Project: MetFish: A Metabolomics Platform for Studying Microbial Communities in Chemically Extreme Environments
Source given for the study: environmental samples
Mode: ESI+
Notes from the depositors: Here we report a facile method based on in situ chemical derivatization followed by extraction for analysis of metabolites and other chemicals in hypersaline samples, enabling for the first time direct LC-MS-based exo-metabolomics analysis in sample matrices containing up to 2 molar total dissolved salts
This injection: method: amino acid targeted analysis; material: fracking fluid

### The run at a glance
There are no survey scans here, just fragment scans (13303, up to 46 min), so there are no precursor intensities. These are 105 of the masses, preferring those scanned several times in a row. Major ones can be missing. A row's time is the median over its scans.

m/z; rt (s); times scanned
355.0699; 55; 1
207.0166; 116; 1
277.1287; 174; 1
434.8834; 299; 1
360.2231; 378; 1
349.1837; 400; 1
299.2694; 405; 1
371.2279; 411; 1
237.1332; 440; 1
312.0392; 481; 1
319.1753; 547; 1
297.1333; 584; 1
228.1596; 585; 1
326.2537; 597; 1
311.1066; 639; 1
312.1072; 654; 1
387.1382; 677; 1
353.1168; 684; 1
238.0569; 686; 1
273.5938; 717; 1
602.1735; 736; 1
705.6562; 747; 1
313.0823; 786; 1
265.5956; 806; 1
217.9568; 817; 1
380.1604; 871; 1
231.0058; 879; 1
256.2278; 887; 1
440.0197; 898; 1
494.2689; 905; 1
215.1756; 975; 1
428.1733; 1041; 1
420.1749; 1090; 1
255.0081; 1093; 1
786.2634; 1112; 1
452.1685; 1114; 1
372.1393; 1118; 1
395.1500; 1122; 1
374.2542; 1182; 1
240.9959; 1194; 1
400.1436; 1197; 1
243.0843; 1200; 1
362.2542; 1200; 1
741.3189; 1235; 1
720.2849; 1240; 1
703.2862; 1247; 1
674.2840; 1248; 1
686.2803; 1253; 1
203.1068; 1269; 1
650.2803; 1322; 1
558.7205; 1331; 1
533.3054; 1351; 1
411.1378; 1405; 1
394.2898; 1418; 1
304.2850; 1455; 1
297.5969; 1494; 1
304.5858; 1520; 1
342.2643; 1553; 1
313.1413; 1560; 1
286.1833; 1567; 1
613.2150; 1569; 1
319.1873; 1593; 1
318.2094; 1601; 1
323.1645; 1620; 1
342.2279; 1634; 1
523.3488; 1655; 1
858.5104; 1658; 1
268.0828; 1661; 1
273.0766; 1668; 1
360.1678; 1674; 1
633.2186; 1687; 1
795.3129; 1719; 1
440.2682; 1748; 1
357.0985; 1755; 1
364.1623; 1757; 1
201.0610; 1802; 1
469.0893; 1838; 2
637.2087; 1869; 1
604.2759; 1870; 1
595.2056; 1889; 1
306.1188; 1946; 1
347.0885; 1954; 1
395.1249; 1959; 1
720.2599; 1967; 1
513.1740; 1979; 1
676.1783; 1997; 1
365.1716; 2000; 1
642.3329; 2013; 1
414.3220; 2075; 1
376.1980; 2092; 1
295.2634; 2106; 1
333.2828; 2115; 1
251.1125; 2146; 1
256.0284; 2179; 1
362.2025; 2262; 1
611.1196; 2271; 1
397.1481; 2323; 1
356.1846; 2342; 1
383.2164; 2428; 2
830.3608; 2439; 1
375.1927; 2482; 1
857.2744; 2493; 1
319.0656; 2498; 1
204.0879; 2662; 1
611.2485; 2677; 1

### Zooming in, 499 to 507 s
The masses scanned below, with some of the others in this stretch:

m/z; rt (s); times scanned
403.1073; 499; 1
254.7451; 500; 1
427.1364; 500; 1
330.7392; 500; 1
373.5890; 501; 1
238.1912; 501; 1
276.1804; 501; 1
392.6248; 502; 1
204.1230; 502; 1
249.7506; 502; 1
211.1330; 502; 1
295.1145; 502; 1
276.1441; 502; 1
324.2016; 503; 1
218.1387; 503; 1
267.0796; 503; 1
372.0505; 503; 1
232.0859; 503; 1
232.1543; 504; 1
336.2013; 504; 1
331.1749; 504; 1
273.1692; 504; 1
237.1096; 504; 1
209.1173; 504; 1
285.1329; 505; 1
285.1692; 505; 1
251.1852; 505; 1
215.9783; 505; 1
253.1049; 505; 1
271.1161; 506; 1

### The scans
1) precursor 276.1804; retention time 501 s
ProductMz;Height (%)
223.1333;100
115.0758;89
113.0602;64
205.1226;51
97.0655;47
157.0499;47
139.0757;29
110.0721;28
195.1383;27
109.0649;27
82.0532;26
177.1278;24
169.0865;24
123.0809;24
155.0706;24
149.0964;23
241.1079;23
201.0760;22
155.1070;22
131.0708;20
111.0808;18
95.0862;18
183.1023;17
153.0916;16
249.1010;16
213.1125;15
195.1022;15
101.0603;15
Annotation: Ion C13H26NO5+, likely [M+NH4]+ of C13H22O5; structure open.
Peaks: 223.1333 C13H19O3+ (loss of 2 H2O + NH3); 213.1125 C11H17O4+; 205.1226 C13H17O2+; 195.1383 C12H19O2+; 195.1022 C11H15O3+; 183.1023 C10H15O3+; 177.1278 C12H17O+; 155.1070 C9H15O2+; 149.0964 C10H13O+; 139.0757 C8H11O2+; 131.0708 C6H11O3+; 123.0809 C8H11O+; 115.0758 C6H11O2+; 113.0602 C6H9O2+; 111.0808 C7H11O+; 109.0649 C7H9O+; 101.0603 C5H9O2+; 97.0655 C6H9O+; 95.0862 C7H11+

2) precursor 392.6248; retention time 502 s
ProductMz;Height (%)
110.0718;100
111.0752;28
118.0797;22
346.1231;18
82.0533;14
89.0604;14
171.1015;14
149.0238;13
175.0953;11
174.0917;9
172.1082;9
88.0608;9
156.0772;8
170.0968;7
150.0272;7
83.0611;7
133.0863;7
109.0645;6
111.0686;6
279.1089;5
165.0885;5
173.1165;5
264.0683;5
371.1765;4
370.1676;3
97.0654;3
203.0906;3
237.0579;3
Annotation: Low-mass fragments fit 156.0772 C6H10N3O2+, 110.0718 C5H8N3+, 89.0604 C4H9O2+, 83.0611 C4H7N2+. Formula: undetermined. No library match.

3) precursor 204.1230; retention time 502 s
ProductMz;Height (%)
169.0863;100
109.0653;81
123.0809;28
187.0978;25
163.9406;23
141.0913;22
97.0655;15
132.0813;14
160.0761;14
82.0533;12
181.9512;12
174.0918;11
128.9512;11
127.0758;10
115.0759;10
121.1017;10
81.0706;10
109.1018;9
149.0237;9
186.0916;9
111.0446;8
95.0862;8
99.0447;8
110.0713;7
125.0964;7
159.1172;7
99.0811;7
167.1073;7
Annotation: Ion C9H18NO4+, likely [M+NH4]+ of C9H14O4; structure open.
Peaks: 187.0978 C9H15O4+ (loss of NH3); 169.0863 C9H13O3+ (loss of H2O + NH3); 141.0913 C8H13O2+ (loss of CH5NO2); 127.0758 C7H11O2+ (loss of C2H7NO2); 125.0964 C8H13O+ (loss of CH5NO3); 123.0809 C8H11O+; 115.0759 C6H11O2+ (loss of C3H7NO2); 111.0446 C6H7O2+; 109.1018 C8H13+ (loss of CH5NO4); 109.0653 C7H9O+; 99.0811 C6H11O+; 99.0447 C5H7O2+; 97.0655 C6H9O+; 95.0862 C7H11+; 81.0706 C6H9+

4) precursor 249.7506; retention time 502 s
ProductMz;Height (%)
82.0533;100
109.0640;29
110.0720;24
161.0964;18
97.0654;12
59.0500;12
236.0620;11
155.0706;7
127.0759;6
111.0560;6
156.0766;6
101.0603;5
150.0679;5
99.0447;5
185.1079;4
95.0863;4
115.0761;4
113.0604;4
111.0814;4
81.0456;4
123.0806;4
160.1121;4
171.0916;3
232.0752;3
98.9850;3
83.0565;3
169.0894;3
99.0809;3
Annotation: Formula: undetermined. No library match.

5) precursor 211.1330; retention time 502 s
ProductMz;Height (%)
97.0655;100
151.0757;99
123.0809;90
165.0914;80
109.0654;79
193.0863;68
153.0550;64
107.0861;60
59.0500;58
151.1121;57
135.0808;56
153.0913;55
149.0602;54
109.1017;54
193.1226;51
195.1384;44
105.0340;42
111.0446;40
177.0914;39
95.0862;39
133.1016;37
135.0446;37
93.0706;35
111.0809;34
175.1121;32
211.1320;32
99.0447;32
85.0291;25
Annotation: Ion formula C12H19O3+; adduct and structure open.
Peaks: 211.1320 C12H19O3+ precursor; 193.1226 C12H17O2+ (loss of H2O); 177.0914 C11H13O2+; 175.1121 C12H15O+ (loss of 2 H2O); 165.0914 C10H13O2+ (loss of C2H6O); 153.0913 C9H13O2+ (loss of C3H6O); 153.0550 C8H9O3+ (loss of C4H10); 151.1121 C10H15O+ (loss of C2H4O2); 151.0757 C9H11O2+ (loss of C3H8O); 149.0602 C9H9O2+; 135.0808 C9H11O+ (loss of C3H8O2); 133.1016 C10H13+ (loss of C2H6O3); 123.0809 C8H11O+ (loss of C4H8O2); 111.0809 C7H11O+; 111.0446 C6H7O2+; 109.1017 C8H13+; 109.0654 C7H9O+; 107.0861 C8H11+; 105.0340 C7H5O+; 99.0447 C5H7O2+; 97.0655 C6H9O+; 95.0862 C7H11+; 93.0706 C7H9+; 85.0291 C4H5O2+; 59.0500 C3H7O+

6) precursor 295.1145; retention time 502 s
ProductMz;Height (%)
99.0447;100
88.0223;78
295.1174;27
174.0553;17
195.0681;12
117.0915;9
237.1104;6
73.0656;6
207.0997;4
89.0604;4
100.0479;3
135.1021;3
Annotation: Low-mass fragments fit 117.0915 C6H13O2+, 99.0447 C5H7O2+, 73.0656 C4H9O+. Formula: undetermined. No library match.

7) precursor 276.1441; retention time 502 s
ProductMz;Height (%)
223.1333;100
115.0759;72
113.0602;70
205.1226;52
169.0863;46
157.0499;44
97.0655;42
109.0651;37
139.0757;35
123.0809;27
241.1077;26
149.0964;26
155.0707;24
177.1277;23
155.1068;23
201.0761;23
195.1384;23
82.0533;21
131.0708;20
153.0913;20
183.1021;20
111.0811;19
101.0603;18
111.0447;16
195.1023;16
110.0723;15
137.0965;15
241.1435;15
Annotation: Neutral losses: H2O + NH3 to 241.1077. Low-mass fragments fit 131.0708 C6H11O3+, 123.0809 C8H11O+, 115.0759 C6H11O2+, 113.0602 C6H9O2+, 111.0811 C7H11O+, 111.0447 C6H7O2+, 109.0651 C7H9O+, 101.0603 C5H9O2+, 97.0655 C6H9O+. Formula: undetermined. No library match.

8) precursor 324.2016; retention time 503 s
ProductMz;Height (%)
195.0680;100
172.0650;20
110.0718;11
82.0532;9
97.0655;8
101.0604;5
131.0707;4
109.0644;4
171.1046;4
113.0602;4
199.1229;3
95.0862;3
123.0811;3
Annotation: Ion formula C14H30NO7+; adduct and structure open. This scan alone may not settle the call. Some main peaks are unassigned, so the spectrum may be mixed.

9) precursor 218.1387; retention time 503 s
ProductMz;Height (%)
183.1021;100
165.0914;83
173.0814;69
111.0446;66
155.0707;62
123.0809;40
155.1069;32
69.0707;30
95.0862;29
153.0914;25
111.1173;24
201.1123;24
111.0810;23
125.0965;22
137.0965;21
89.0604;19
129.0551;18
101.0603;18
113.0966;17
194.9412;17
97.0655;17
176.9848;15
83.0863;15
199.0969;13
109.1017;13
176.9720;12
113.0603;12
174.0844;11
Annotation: Ion formula C10H20NO4+; adduct and structure open.
Peaks: 201.1123 C10H17O4+ (loss of NH3); 183.1021 C10H15O3+ (loss of H2O + NH3); 173.0814 C8H13O4+ (loss of C2H7N); 165.0914 C10H13O2+ (loss of 2 H2O + NH3); 155.1069 C9H15O2+ (loss of CH5NO2); 155.0707 C8H11O3+; 153.0914 C9H13O2+; 137.0965 C9H13O+; 129.0551 C6H9O3+ (loss of C4H11NO); 125.0965 C8H13O+ (loss of C2H7NO3); 123.0809 C8H11O+; 113.0966 C7H13O+; 113.0603 C6H9O2+; 111.1173 C8H15+; 111.0810 C7H11O+; 111.0446 C6H7O2+; 109.1017 C8H13+; 101.0603 C5H9O2+; 97.0655 C6H9O+; 95.0862 C7H11+; 89.0604 C4H9O2+; 83.0863 C6H11+; 69.0707 C5H9+

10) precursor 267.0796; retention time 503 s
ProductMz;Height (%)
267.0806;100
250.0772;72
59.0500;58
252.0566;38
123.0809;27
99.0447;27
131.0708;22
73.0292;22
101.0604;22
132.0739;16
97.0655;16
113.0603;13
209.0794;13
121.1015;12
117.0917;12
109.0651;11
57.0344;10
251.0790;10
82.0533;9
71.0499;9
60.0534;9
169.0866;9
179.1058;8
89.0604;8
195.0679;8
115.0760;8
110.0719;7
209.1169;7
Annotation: Low-mass fragments fit 123.0809 C8H11O+, 121.1015 C9H13+, 115.0760 C6H11O2+, 113.0603 C6H9O2+, 109.0651 C7H9O+, 101.0604 C5H9O2+, 99.0447 C5H7O2+, 97.0655 C6H9O+, 89.0604 C4H9O2+, 73.0292 C3H5O2+, 71.0499 C4H7O+, 59.0500 C3H7O+, 57.0344 C3H5O+. Formula: undetermined. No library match.

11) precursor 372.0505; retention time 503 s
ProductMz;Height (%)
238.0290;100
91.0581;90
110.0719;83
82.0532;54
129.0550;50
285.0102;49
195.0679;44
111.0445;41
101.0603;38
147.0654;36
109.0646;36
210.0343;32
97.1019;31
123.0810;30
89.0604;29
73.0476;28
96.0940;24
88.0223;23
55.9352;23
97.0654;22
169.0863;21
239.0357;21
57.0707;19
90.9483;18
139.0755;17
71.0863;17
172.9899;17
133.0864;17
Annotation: Candidate ion formulas, none certain: C13H14N3O8S+, score 0.65. The first would be C13H13N3O8S as [M+H]+. If C13H14N3O8S+: fragment formulas: 238.0290 C9H8N3O3S+, 210.0343 C8H8N3O2S+, 139.0755 C8H11O2+, 129.0550 C6H9O3+, 123.0810 C8H11O+, 111.0445 C6H7O2+, 110.0719 C5H8N3+, 109.0646 C7H9O+, 101.0603 C5H9O2+, 97.0654 C6H9O+, 89.0604 C4H9O2+, 88.0223 C3H6NS+, 57.0707 C4H9+. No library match.

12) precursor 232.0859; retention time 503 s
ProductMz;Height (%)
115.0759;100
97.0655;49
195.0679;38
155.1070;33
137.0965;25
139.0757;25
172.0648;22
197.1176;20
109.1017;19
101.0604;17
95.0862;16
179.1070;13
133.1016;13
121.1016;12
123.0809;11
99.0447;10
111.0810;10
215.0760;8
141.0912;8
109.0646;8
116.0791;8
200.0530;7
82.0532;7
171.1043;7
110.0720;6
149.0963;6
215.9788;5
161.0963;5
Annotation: Neutral losses: C2H4O2 to 172.0648. Low-mass fragments fit 123.0809 C8H11O+, 115.0759 C6H11O2+, 111.0810 C7H11O+, 110.0720 C5H8N3+, 101.0604 C5H9O2+, 99.0447 C5H7O2+, 97.0655 C6H9O+, 95.0862 C7H11+. Formula: undetermined. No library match.

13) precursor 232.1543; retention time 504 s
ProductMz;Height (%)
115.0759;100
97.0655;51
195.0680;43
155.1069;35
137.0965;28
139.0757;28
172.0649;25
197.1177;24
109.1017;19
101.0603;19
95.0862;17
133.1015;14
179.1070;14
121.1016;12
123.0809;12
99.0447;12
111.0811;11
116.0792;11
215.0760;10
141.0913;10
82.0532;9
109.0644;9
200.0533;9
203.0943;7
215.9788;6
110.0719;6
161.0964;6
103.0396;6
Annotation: Tentative composition C11H22NO4+.
Peaks: 197.1177 C11H17O3+ (loss of H2O + NH3); 179.1070 C11H15O2+ (loss of 2 H2O + NH3); 161.0964 C11H13O+; 155.1069 C9H15O2+ (loss of C2H7NO2); 141.0913 C8H13O2+ (loss of C3H9NO2); 139.0757 C8H11O2+; 137.0965 C9H13O+; 133.1015 C10H13+; 123.0809 C8H11O+; 121.1016 C9H13+; 115.0759 C6H11O2+; 111.0811 C7H11O+; 109.1017 C8H13+; 109.0644 C7H9O+; 103.0396 C4H7O3+; 101.0603 C5H9O2+; 99.0447 C5H7O2+; 97.0655 C6H9O+; 95.0862 C7H11+

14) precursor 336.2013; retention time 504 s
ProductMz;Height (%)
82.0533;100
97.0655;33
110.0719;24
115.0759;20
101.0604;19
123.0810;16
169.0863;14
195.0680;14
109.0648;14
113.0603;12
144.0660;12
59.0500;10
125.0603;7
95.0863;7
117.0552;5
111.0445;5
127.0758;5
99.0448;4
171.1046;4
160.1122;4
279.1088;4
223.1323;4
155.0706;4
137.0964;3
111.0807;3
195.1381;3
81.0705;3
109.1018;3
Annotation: Tentative composition C15H30NO7+. The call may need more than this one scan.
Peaks: 169.0863 C9H13O3+; 160.1122 C11H14N+; 127.0758 C7H11O2+; 125.0603 C7H9O2+; 123.0810 C8H11O+; 117.0552 C5H9O3+; 115.0759 C6H11O2+; 113.0603 C6H9O2+; 111.0445 C6H7O2+; 109.0648 C7H9O+; 101.0604 C5H9O2+; 99.0448 C5H7O2+; 97.0655 C6H9O+; 95.0863 C7H11+; 59.0500 C3H7O+

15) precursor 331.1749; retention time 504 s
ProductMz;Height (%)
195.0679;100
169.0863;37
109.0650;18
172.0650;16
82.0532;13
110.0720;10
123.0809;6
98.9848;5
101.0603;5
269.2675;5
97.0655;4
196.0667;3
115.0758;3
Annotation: Low-mass fragments fit 123.0809 C8H11O+, 110.0720 C5H8N3+, 101.0603 C5H9O2+. Formula: undetermined. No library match.

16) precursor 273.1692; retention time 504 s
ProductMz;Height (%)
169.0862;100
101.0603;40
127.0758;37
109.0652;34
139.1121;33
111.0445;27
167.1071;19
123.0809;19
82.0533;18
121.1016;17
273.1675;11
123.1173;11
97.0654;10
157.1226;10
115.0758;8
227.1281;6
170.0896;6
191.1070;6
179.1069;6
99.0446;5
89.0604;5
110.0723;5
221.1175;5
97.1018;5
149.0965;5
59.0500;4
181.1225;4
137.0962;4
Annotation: Low-mass fragments fit 127.0758 C7H11O2+, 123.1173 C9H15+, 123.0809 C8H11O+, 121.1016 C9H13+, 115.0758 C6H11O2+, 111.0445 C6H7O2+, 109.0652 C7H9O+, 101.0603 C5H9O2+, 99.0446 C5H7O2+, 97.0654 C6H9O+. Candidate ion formulas, none certain: C14H25O5+, score 0.47. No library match.

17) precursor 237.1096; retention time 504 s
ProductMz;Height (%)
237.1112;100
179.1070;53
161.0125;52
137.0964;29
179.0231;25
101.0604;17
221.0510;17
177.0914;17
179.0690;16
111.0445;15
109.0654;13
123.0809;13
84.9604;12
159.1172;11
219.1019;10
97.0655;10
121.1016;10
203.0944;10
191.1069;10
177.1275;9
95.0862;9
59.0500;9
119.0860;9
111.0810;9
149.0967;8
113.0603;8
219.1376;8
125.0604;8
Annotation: Tentative composition C11H18NaO4+.
Peaks: 237.1112 C11H18NaO4+ precursor; 179.1070 C11H15O2+; 179.0690 C8H12NaO3+ (loss of C3H6O); 177.0914 C11H13O2+; 149.0967 C10H13O+; 137.0964 C9H13O+; 125.0604 C7H9O2+; 123.0809 C8H11O+; 121.1016 C9H13+; 119.0860 C9H11+; 113.0603 C6H9O2+; 111.0810 C7H11O+; 111.0445 C6H7O2+; 109.0654 C7H9O+; 101.0604 C5H9O2+; 97.0655 C6H9O+; 95.0862 C7H11+; 59.0500 C3H7O+

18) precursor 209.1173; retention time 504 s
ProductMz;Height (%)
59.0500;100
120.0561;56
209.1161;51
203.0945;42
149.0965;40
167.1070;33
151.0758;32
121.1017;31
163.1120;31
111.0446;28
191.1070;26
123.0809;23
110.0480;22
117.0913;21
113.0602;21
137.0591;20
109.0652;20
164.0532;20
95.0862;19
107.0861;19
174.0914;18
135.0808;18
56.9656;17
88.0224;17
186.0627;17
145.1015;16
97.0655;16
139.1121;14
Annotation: Neutral losses: H2O to 191.1070, C2H2O to 167.1070, CH2O2 to 163.1120, C2H4O2 to 149.0965. Low-mass fragments fit 145.1015 C11H13+, 123.0809 C8H11O+, 121.1017 C9H13+, 117.0913 C6H13O2+, 113.0602 C6H9O2+, 111.0446 C6H7O2+, 109.0652 C7H9O+, 107.0861 C8H11+, 97.0655 C6H9O+, 95.0862 C7H11+, 59.0500 C3H7O+. Formula: undetermined. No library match.

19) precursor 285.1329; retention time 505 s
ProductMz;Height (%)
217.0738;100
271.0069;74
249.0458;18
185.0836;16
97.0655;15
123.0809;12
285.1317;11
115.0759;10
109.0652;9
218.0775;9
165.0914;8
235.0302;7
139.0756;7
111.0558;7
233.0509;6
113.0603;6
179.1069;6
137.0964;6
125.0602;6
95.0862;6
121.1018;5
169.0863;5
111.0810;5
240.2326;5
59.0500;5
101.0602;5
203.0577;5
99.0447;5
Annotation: Tentative composition C14H21O6+. Another ion of the same compound would help confirm this. Some main peaks are unassigned, so the spectrum may be mixed.

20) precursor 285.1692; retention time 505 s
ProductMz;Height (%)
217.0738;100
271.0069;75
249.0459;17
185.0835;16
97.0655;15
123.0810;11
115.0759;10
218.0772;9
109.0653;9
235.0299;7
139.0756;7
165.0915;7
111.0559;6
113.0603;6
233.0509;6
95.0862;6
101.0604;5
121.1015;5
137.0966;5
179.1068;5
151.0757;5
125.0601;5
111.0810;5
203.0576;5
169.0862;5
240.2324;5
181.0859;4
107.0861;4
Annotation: Low-mass fragments fit 137.0966 C9H13O+, 123.0810 C8H11O+, 121.1015 C9H13+, 115.0759 C6H11O2+, 113.0603 C6H9O2+, 111.0559 C5H7N2O+, 109.0653 C7H9O+, 101.0604 C5H9O2+, 97.0655 C6H9O+, 95.0862 C7H11+. Formula: undetermined. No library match.

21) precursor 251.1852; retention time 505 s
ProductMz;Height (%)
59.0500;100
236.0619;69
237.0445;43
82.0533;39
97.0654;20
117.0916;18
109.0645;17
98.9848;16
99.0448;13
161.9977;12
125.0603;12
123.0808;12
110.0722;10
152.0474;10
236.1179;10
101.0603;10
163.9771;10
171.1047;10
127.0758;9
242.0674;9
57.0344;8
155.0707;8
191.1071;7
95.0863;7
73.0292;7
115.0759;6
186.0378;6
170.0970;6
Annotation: Ion C12H27O5+, likely [M+H]+ of C12H26O5; structure open. Class: Organooxygen compounds. This scan alone may not settle the call.
Peaks: 127.0758 C7H11O2+; 125.0603 C7H9O2+; 123.0808 C8H11O+; 117.0916 C6H13O2+; 115.0759 C6H11O2+; 109.0645 C7H9O+; 101.0603 C5H9O2+; 99.0448 C5H7O2+; 97.0654 C6H9O+; 95.0863 C7H11+; 73.0292 C3H5O2+; 59.0500 C3H7O+; 57.0344 C3H5O+
Candidates for C12H26O5 [M+H]+, with the chance of each: 0.43 Tetrapropylene glycol, CC(O)COC(C)COC(C)COC(C)CO; 0.06 CC(O)COCC(C)OC(C)COCC(C)O; 0.05 1-[2-[2-(2-hydroxypropoxy)propoxy]propoxy]propan-2-ol, CC(O)COCC(C)OCC(C)OCC(C)O; 0.03 3-[3-[3-(3-hydroxypropoxy)propoxy]propoxy]propan-1-ol, OCCCOCCCOCCCOCCCO; 0.43 other

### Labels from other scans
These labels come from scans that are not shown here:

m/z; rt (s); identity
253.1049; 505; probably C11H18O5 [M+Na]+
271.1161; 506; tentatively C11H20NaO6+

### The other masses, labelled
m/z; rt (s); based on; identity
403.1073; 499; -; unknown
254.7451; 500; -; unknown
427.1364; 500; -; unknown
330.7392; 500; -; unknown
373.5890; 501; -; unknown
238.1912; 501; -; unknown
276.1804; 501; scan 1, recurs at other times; probably C13H22O5 [M+NH4]+ (perhaps background, or a peak's tail)
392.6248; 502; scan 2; unknown
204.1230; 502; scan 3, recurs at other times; probably C9H14O4 [M+NH4]+ (perhaps background, or a peak's tail)
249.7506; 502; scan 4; unknown
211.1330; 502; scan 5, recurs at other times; C12H19O3+ (perhaps background, or a peak's tail)
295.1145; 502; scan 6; unknown
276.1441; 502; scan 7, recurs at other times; unknown (perhaps background, or a peak's tail)
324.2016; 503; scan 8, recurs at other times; probably C14H30NO7+ (the spectrum may be mixed) (perhaps background, or a peak's tail)
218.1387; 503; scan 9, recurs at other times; C10H20NO4+ (perhaps background, or a peak's tail)
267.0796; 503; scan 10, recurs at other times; unknown (perhaps background, or a peak's tail)
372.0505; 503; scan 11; unknown
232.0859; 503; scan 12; unknown
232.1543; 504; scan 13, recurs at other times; tentatively C11H22NO4+ (perhaps background, or a peak's tail)
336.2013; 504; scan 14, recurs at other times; tentatively C15H30NO7+ (perhaps background, or a peak's tail)
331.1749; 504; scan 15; unknown
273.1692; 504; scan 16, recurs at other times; unknown (perhaps background, or a peak's tail)
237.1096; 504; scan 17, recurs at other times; tentatively C11H18NaO4+ (perhaps background, or a peak's tail)
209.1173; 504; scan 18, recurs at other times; unknown (perhaps background, or a peak's tail)
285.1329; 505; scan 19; tentatively C14H21O6+ (the spectrum may be mixed)
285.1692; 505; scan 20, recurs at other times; unknown (perhaps background, or a peak's tail)
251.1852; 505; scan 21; probably C12H26O5 [M+H]+
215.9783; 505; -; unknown